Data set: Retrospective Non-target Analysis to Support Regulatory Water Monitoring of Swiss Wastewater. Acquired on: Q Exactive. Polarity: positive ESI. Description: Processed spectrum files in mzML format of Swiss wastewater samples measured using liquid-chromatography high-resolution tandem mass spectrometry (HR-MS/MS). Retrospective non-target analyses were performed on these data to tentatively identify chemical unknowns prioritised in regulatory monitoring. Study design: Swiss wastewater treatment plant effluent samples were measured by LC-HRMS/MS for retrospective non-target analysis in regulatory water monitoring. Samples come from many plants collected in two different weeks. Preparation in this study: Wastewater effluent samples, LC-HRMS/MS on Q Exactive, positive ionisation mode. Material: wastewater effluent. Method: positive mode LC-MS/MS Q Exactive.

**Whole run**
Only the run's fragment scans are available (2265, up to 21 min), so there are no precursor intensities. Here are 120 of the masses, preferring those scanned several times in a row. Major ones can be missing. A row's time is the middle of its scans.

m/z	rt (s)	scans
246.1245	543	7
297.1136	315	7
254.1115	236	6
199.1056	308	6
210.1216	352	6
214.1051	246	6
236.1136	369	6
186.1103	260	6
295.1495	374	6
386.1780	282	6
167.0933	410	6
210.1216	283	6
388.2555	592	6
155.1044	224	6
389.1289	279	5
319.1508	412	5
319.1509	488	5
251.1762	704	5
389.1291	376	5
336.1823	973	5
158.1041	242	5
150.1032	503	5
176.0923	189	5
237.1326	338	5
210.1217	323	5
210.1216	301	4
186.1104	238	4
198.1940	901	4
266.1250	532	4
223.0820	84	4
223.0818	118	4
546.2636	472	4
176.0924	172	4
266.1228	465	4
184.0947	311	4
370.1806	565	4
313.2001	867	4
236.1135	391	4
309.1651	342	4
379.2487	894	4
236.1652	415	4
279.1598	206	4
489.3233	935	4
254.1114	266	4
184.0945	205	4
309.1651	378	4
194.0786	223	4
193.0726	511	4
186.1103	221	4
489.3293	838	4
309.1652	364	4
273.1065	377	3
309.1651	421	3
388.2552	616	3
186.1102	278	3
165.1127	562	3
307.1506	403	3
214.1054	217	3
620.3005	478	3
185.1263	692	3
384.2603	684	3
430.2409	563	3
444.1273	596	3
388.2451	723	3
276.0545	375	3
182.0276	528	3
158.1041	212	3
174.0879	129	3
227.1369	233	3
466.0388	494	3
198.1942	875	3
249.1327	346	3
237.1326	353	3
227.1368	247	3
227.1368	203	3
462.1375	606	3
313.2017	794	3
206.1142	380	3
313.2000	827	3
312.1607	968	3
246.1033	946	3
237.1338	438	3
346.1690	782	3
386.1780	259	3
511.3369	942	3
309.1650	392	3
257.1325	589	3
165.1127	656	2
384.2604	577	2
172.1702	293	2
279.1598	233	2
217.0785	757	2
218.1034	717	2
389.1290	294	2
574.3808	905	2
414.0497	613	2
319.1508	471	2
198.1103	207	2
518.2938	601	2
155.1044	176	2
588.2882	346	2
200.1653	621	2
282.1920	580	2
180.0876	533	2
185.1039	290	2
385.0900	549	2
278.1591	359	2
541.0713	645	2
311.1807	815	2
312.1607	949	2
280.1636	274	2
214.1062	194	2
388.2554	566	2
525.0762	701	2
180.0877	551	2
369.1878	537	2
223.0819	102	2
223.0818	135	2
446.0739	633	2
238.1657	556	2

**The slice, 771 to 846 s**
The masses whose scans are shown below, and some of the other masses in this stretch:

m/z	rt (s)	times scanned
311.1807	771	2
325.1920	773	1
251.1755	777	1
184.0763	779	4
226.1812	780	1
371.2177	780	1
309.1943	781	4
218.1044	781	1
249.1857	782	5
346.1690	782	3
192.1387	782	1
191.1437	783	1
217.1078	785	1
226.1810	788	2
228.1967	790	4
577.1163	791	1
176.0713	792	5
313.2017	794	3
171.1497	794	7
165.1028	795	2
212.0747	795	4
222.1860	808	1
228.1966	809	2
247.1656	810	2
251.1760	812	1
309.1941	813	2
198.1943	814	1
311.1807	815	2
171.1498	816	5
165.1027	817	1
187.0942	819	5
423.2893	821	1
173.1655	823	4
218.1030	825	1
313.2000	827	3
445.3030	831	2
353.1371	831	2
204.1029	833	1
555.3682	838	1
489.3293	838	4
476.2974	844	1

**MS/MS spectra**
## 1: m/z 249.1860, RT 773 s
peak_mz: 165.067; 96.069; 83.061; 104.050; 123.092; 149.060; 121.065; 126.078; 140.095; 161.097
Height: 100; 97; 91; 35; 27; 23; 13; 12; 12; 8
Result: By mass alone: 121.065 C8H9O+. No formula scored well. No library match.

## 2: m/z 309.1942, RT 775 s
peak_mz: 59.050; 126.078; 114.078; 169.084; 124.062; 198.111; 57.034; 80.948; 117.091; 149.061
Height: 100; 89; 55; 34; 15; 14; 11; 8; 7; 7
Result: By mass alone: 117.091 C6H13O2+, 59.050 C3H7O+, 57.034 C3H5O+. No formula scored well. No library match.

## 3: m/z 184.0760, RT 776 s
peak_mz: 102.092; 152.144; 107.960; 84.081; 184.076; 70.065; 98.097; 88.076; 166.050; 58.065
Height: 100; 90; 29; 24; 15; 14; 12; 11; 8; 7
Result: By mass alone: 88.076 C4H10NO+, 58.065 C3H8N+. No formula scored well. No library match.

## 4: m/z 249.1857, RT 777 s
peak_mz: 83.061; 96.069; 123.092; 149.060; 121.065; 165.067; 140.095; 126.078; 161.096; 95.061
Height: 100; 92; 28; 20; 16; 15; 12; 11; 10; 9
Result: Tentative composition C16H25O2+. The call may need more than this one scan.

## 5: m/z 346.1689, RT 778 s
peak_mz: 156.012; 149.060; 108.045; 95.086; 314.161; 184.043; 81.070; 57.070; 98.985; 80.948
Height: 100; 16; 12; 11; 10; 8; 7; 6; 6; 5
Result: By mass alone: 108.045 C6H6NO+, 95.086 C7H11+, 81.070 C6H9+, 57.070 C4H9+. Ranked ion formulas (unconfirmed): C16H28NO5S+, score 0.24. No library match.

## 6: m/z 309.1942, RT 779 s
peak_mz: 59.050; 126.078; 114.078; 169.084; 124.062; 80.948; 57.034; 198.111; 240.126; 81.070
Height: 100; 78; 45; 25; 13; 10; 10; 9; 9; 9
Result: By mass alone: 81.070 C6H9+, 59.050 C3H7O+, 57.034 C3H5O+. No formula scored well. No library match.

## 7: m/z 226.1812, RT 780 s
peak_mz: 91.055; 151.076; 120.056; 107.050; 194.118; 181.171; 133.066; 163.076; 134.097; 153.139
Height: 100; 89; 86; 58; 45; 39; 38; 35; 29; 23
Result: The ion is C13H24NO2+. A better scan would help confirm this.

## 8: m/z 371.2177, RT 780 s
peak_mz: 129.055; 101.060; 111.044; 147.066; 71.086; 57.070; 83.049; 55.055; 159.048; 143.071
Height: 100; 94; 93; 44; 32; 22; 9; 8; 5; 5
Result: By mass alone: 147.066 C6H11O4+, 143.071 C7H11O3+, 129.055 C6H9O3+, 111.044 C6H7O2+, 101.060 C5H9O2+, 83.049 C5H7O+, 71.086 C5H11+, 57.070 C4H9+, 55.055 C4H7+. Ranked ion formulas (unconfirmed): C18H31N2O6+, score 0.10. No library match.

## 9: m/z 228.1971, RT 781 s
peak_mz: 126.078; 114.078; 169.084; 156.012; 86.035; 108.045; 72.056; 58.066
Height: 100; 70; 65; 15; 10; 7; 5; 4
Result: Tentative composition C13H26NO2+. A better scan would help confirm this. Much of the strong signal is not assigned to this ion.

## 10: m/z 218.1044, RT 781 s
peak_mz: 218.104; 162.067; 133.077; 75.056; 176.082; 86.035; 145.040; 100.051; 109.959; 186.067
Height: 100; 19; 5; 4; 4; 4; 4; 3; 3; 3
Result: Tentative composition C10H12N5O+.
Annotated peaks:
  75.056 = C2H7N2O+ (loss of C8H5N3)
  100.051 = C3H6N3O+ (loss of C7H6N2)
  133.077 = C8H9N2+ (loss of C2H3N3O)
  145.040 = C8H5N2O+ (loss of C2H7N3)
  162.067 = C8H8N3O+ (loss of C2H4N2)
  176.082 = C9H10N3O+ (loss of CH2N2)
  218.104 = C10H12N5O+ precursor

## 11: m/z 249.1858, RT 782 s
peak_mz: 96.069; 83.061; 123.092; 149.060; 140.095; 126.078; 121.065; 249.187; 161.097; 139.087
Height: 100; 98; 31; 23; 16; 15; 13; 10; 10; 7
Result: Tentative composition C16H25O2+. The call may need more than this one scan.

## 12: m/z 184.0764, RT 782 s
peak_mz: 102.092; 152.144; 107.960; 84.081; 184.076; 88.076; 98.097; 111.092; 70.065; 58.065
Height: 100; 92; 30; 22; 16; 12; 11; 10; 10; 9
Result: By mass alone: 111.092 C6H11N2+, 88.076 C4H10NO+, 58.065 C3H8N+. No formula scored well. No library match.

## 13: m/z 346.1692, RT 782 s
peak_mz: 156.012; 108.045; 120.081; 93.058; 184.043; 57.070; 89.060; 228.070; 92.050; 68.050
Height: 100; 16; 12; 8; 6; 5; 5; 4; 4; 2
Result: Ranked ion formulas (unconfirmed): C16H28NO5S+, score 0.89. The first would be C16H27NO5S as [M+H]+. Assuming C16H28NO5S+: assigned product ions: 184.043 C8H10NO2S+, 156.012 C6H6NO2S+, 120.081 C8H10N+, 108.045 C6H6NO+, 89.060 C4H9O2+, 57.070 C4H9+. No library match.

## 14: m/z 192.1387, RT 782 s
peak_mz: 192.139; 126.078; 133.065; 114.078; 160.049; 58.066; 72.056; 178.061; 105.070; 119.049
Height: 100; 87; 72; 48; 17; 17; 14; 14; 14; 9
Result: Tentative composition C12H18NO+.

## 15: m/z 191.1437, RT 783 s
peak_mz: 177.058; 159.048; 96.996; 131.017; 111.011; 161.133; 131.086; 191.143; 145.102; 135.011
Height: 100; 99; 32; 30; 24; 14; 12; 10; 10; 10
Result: Tentative composition C13H19O+. Much of the strong signal is not assigned to this ion.

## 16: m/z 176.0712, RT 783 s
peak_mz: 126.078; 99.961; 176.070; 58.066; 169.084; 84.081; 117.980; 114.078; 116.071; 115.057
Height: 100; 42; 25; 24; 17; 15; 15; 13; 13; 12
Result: Tentative composition C10H10NO2+. The call may need more than this one scan. Much of the strong signal is not assigned to this ion.

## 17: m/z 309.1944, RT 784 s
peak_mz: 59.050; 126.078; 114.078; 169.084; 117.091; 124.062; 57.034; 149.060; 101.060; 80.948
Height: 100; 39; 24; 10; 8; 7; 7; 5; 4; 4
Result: By mass alone: 117.091 C6H13O2+, 59.050 C3H7O+, 57.034 C3H5O+. No formula scored well. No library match.

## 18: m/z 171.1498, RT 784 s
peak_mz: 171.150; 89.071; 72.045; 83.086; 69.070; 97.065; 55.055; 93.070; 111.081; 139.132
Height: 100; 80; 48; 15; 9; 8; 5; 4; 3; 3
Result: [M+H]+ of C9H18N2O; best candidate, uncertain: 3-Cyclohexyl-1,1-dimethylurea, CN(C)C(=O)NC1CCCCC1.
Annotated peaks:
  55.055 = C4H7+ (loss of C5H12N2O)
  69.070 = C5H9+ (loss of C4H10N2O)
  72.045 = C3H6NO+ (loss of C6H13N)
  83.086 = C6H11+ (loss of C3H8N2O)
  89.071 = C3H9N2O+ (loss of C6H10)
  93.070 = C7H9+
  97.065 = C6H9O+ (loss of C3H10N2)
  111.081 = C7H11O+ (loss of C2H8N2)
  171.150 = C9H19N2O+ precursor
Chance of each structure for C9H18N2O [M+H]+:
  3-Cyclohexyl-1,1-dimethylurea, CN(C)C(=O)NC1CCCCC1, p=59%
  something else, p=41%

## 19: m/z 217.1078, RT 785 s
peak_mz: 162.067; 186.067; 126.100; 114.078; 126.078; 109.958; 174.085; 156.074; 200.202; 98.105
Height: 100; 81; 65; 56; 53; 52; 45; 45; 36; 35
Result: No formula scored well. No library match.

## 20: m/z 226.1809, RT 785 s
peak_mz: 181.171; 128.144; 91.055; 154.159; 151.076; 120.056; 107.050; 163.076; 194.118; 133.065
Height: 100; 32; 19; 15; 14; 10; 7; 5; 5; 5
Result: The ion is C13H24NO2+. A better scan would help confirm this. Much of the strong signal is not assigned to this ion.

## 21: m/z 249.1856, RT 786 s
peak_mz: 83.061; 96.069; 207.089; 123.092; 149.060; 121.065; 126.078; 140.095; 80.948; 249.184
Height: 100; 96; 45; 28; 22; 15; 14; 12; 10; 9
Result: Tentative composition C16H25O2+. The call may need more than this one scan.

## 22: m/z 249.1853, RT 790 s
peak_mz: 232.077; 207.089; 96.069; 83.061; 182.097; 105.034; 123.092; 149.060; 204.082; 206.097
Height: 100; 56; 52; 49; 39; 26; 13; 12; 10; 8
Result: Tentative composition C16H25O2+. The call may need more than this one scan. Much of the strong signal is not assigned to this ion.

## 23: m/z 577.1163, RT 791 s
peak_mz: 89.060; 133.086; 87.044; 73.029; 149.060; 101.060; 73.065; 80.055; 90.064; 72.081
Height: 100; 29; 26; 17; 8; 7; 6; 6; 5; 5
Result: By mass alone: 133.086 C6H13O3+, 101.060 C5H9O2+, 89.060 C4H9O2+, 87.044 C4H7O2+, 73.065 C4H9O+, 73.029 C3H5O2+. Commonly read as 133.086 (polyethylene glycol unit), 89.060 (polyethylene glycol unit), though other structures fit. Ranked ion formulas (unconfirmed): C21H25N2O17+, score 0.46. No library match.

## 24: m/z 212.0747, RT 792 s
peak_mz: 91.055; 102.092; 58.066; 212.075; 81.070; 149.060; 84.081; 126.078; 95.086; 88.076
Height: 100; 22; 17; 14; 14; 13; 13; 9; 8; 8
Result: Tentative composition C10H14NO2S+.
Annotated peaks:
  58.066 = C3H8N+ (loss of C7H6O2S)
  81.070 = C6H9+ (loss of C4H5NO2S)
  84.081 = C5H10N+ (loss of C5H4O2S)
  88.076 = C4H10NO+ (loss of C6H4OS)
  91.055 = C7H7+ (loss of C3H7NO2S)
  95.086 = C7H11+ (loss of C3H3NO2S)
  149.060 = C9H9O2+ (loss of CH5NS)
  212.075 = C10H14NO2S+ precursor

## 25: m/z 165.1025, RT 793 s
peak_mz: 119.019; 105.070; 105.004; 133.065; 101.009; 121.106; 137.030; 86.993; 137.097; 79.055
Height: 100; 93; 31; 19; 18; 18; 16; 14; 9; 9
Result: Tentative composition C9H13N2O+. The call may need more than this one scan.

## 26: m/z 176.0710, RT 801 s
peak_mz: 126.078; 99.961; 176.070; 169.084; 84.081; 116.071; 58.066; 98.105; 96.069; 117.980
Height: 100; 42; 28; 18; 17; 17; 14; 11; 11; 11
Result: Tentative composition C10H10NO2+. The call may need more than this one scan. Much of the strong signal is not assigned to this ion.

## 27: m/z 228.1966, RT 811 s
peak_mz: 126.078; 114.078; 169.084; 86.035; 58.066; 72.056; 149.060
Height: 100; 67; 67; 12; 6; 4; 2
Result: Tentative composition C13H26NO2+. A better scan would help confirm this. Much of the strong signal is not assigned to this ion.

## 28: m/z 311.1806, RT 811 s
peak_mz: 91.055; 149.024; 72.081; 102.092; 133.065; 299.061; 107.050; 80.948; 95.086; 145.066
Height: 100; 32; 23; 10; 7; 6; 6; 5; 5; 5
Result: By mass alone: 107.050 C7H7O+, 102.092 C5H12NO+, 91.055 C7H7+, 72.081 C4H10N+. Commonly read as 91.055 (benzyl or tropylium), though other structures fit. No formula scored well. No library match.

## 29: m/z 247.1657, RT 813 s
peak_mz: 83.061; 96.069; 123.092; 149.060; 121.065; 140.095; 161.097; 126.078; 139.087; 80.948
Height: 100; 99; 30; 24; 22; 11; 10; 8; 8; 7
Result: By mass alone: 83.061 C4H7N2+. Ranked ion formulas (unconfirmed): C11H23N2O4+, score 0.38. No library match.

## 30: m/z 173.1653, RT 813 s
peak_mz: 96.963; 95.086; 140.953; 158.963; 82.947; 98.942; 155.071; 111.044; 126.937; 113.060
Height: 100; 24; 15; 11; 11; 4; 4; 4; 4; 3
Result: C9H21N2O+; most likely C9H20N2O as [M+H]+. No structure assigned. Much of the strong signal is not assigned to this ion.

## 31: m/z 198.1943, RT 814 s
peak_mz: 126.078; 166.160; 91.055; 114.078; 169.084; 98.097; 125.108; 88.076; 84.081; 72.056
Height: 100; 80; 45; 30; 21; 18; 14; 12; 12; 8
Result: No formula scored well. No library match.

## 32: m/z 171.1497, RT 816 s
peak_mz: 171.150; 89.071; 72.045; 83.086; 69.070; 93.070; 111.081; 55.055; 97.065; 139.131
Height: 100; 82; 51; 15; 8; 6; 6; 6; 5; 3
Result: [M+H]+ of C9H18N2O; best candidate, uncertain: 3-Cyclohexyl-1,1-dimethylurea, CN(C)C(=O)NC1CCCCC1.
Annotated peaks:
  55.055 = C4H7+ (loss of C5H12N2O)
  69.070 = C5H9+ (loss of C4H10N2O)
  72.045 = C3H6NO+ (loss of C6H13N)
  83.086 = C6H11+ (loss of C3H8N2O)
  89.071 = C3H9N2O+ (loss of C6H10)
  93.070 = C7H9+
  97.065 = C6H9O+ (loss of C3H10N2)
  111.081 = C7H11O+ (loss of C2H8N2)
  171.150 = C9H19N2O+ precursor
Chance of each structure for C9H18N2O [M+H]+:
  3-Cyclohexyl-1,1-dimethylurea, CN(C)C(=O)NC1CCCCC1, p=63%
  something else, p=37%

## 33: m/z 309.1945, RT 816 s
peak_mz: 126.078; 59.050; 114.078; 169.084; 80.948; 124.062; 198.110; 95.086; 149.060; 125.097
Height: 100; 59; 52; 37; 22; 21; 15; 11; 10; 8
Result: By mass alone: 95.086 C7H11+, 59.050 C3H7O+. No formula scored well. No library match.

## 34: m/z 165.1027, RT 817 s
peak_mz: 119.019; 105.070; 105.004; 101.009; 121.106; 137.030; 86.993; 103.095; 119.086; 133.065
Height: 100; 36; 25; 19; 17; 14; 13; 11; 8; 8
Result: Tentative composition C9H13N2O+. The call may need more than this one scan.

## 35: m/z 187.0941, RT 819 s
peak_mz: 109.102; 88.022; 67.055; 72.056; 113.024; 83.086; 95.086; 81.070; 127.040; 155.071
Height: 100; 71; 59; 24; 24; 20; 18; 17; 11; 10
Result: By mass alone: 127.040 C6H7O3+, 113.024 C5H5O3+, 72.056 C2H6N3+. No formula scored well. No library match.

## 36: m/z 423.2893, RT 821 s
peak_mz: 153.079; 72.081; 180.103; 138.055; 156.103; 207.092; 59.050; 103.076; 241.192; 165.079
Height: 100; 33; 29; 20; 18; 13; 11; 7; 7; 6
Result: By mass alone: 156.103 C8H14NO2+, 138.055 C7H8NO2+, 103.076 C5H11O2+, 72.081 C4H10N+, 59.050 C3H7O+. No formula scored well. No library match.

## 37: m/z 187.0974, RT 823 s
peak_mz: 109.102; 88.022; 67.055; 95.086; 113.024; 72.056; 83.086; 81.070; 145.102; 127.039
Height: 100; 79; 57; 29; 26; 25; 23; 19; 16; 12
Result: C9H15O4+; most likely C9H14O4 as [M+H]+. No structure assigned.
Annotated peaks:
  67.055 = C5H7+ (loss of C4H8O4)
  81.070 = C6H9+ (loss of C3H6O4)
  83.086 = C6H11+ (loss of C3H4O4)
  95.086 = C7H11+ (loss of C2H4O4)
  109.102 = C8H13+ (loss of CH2O4)
  113.024 = C5H5O3+ (loss of C4H10O)
  127.039 = C6H7O3+ (loss of C3H8O)

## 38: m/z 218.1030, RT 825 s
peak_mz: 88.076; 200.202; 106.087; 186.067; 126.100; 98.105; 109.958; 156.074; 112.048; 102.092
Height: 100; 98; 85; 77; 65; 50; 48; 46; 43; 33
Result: By mass alone: 106.087 C4H12NO2+, 102.092 C5H12NO+, 88.076 C4H10NO+. No formula scored well. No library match.

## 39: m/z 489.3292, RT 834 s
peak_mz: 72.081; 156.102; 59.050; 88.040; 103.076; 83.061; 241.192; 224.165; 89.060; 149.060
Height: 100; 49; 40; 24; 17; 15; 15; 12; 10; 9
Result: By mass alone: 156.102 C8H14NO2+, 103.076 C5H11O2+, 89.060 C4H9O2+, 88.040 C3H6NO2+, 83.061 C4H7N2+, 72.081 C4H10N+, 59.050 C3H7O+. Ranked ion formulas (unconfirmed): C23H45N4O7+, score 0.31. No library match.

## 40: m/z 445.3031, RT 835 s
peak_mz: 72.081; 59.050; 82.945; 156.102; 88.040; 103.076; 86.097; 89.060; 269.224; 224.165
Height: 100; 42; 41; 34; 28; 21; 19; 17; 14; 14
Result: By mass alone: 156.102 C8H14NO2+, 103.076 C5H11O2+, 89.060 C4H9O2+, 88.040 C3H6NO2+, 86.097 C5H12N+, 72.081 C4H10N+, 59.050 C3H7O+. Commonly read as 89.060 (polyethylene glycol unit), 86.097 (leucine or isoleucine immonium), though other structures fit. No formula scored well. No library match.

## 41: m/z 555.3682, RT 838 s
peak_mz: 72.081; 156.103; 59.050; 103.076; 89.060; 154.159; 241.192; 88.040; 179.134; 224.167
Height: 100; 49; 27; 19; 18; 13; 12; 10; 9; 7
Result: By mass alone: 156.103 C8H14NO2+, 103.076 C5H11O2+, 89.060 C4H9O2+, 88.040 C3H6NO2+, 72.081 C4H10N+, 59.050 C3H7O+. Commonly read as 89.060 (polyethylene glycol unit), though other structures fit. No formula scored well. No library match.

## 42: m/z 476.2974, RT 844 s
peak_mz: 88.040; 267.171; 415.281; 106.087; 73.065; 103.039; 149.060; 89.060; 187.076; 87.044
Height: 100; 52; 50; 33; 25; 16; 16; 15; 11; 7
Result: By mass alone: 106.087 C4H12NO2+, 103.039 C4H7O3+, 89.060 C4H9O2+, 88.040 C3H6NO2+, 87.044 C4H7O2+, 73.065 C4H9O+. Ranked ion formulas (unconfirmed): C22H42N3O8+, score 0.11. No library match.

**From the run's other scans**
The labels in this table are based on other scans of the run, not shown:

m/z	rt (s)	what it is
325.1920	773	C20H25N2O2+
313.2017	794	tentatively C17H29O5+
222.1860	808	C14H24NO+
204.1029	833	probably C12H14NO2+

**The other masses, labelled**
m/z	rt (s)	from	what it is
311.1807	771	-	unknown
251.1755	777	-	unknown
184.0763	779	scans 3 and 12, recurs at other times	unknown (perhaps background, or a peak's tail)
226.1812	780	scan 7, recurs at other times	probably C13H24NO2+ (perhaps background, or a peak's tail)
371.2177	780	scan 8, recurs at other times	unknown (perhaps background, or a peak's tail)
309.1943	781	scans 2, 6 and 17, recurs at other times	unknown (perhaps background, or a peak's tail)
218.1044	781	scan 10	tentatively C10H12N5O+
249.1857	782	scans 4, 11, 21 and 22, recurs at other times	tentatively C16H25O2+ (perhaps background, or a peak's tail)
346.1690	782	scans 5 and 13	unknown
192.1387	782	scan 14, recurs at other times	tentatively C12H18NO+ (perhaps background, or a peak's tail)
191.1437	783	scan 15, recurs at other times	tentatively C13H19O+ (the spectrum may be mixed) (perhaps background, or a peak's tail)
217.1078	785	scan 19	unknown
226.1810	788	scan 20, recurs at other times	probably C13H24NO2+ (the spectrum may be mixed) (perhaps background, or a peak's tail)
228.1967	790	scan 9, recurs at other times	tentatively C13H26NO2+ (the spectrum may be mixed) (perhaps background, or a peak's tail)
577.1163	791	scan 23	unknown
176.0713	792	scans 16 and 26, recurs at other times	tentatively C10H10NO2+ (the spectrum may be mixed) (perhaps background, or a peak's tail)
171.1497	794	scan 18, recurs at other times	tentatively 3-Cyclohexyl-1,1-dimethylurea, C9H18N2O [M+H]+ (perhaps background, or a peak's tail)
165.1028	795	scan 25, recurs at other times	tentatively C9H13N2O+ (perhaps background, or a peak's tail)
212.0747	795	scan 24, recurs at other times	tentatively C10H14NO2S+ (perhaps background, or a peak's tail)
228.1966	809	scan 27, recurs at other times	tentatively C13H26NO2+ (the spectrum may be mixed) (perhaps background, or a peak's tail)
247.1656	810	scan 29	unknown
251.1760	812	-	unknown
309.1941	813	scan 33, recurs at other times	unknown (perhaps background, or a peak's tail)
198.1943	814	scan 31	unknown
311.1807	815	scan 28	unknown
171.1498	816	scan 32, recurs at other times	tentatively 3-Cyclohexyl-1,1-dimethylurea, C9H18N2O [M+H]+ (perhaps background, or a peak's tail)
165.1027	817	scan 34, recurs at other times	tentatively C9H13N2O+ (perhaps background, or a peak's tail)
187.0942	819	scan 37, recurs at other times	probably C9H14O4 [M+H]+ (perhaps background, or a peak's tail)
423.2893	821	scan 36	unknown
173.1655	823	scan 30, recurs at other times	probably C9H20N2O [M+H]+ (the spectrum may be mixed) (perhaps background, or a peak's tail)
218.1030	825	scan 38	unknown
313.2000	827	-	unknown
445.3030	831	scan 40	unknown
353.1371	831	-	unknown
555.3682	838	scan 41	unknown
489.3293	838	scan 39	unknown
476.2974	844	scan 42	unknown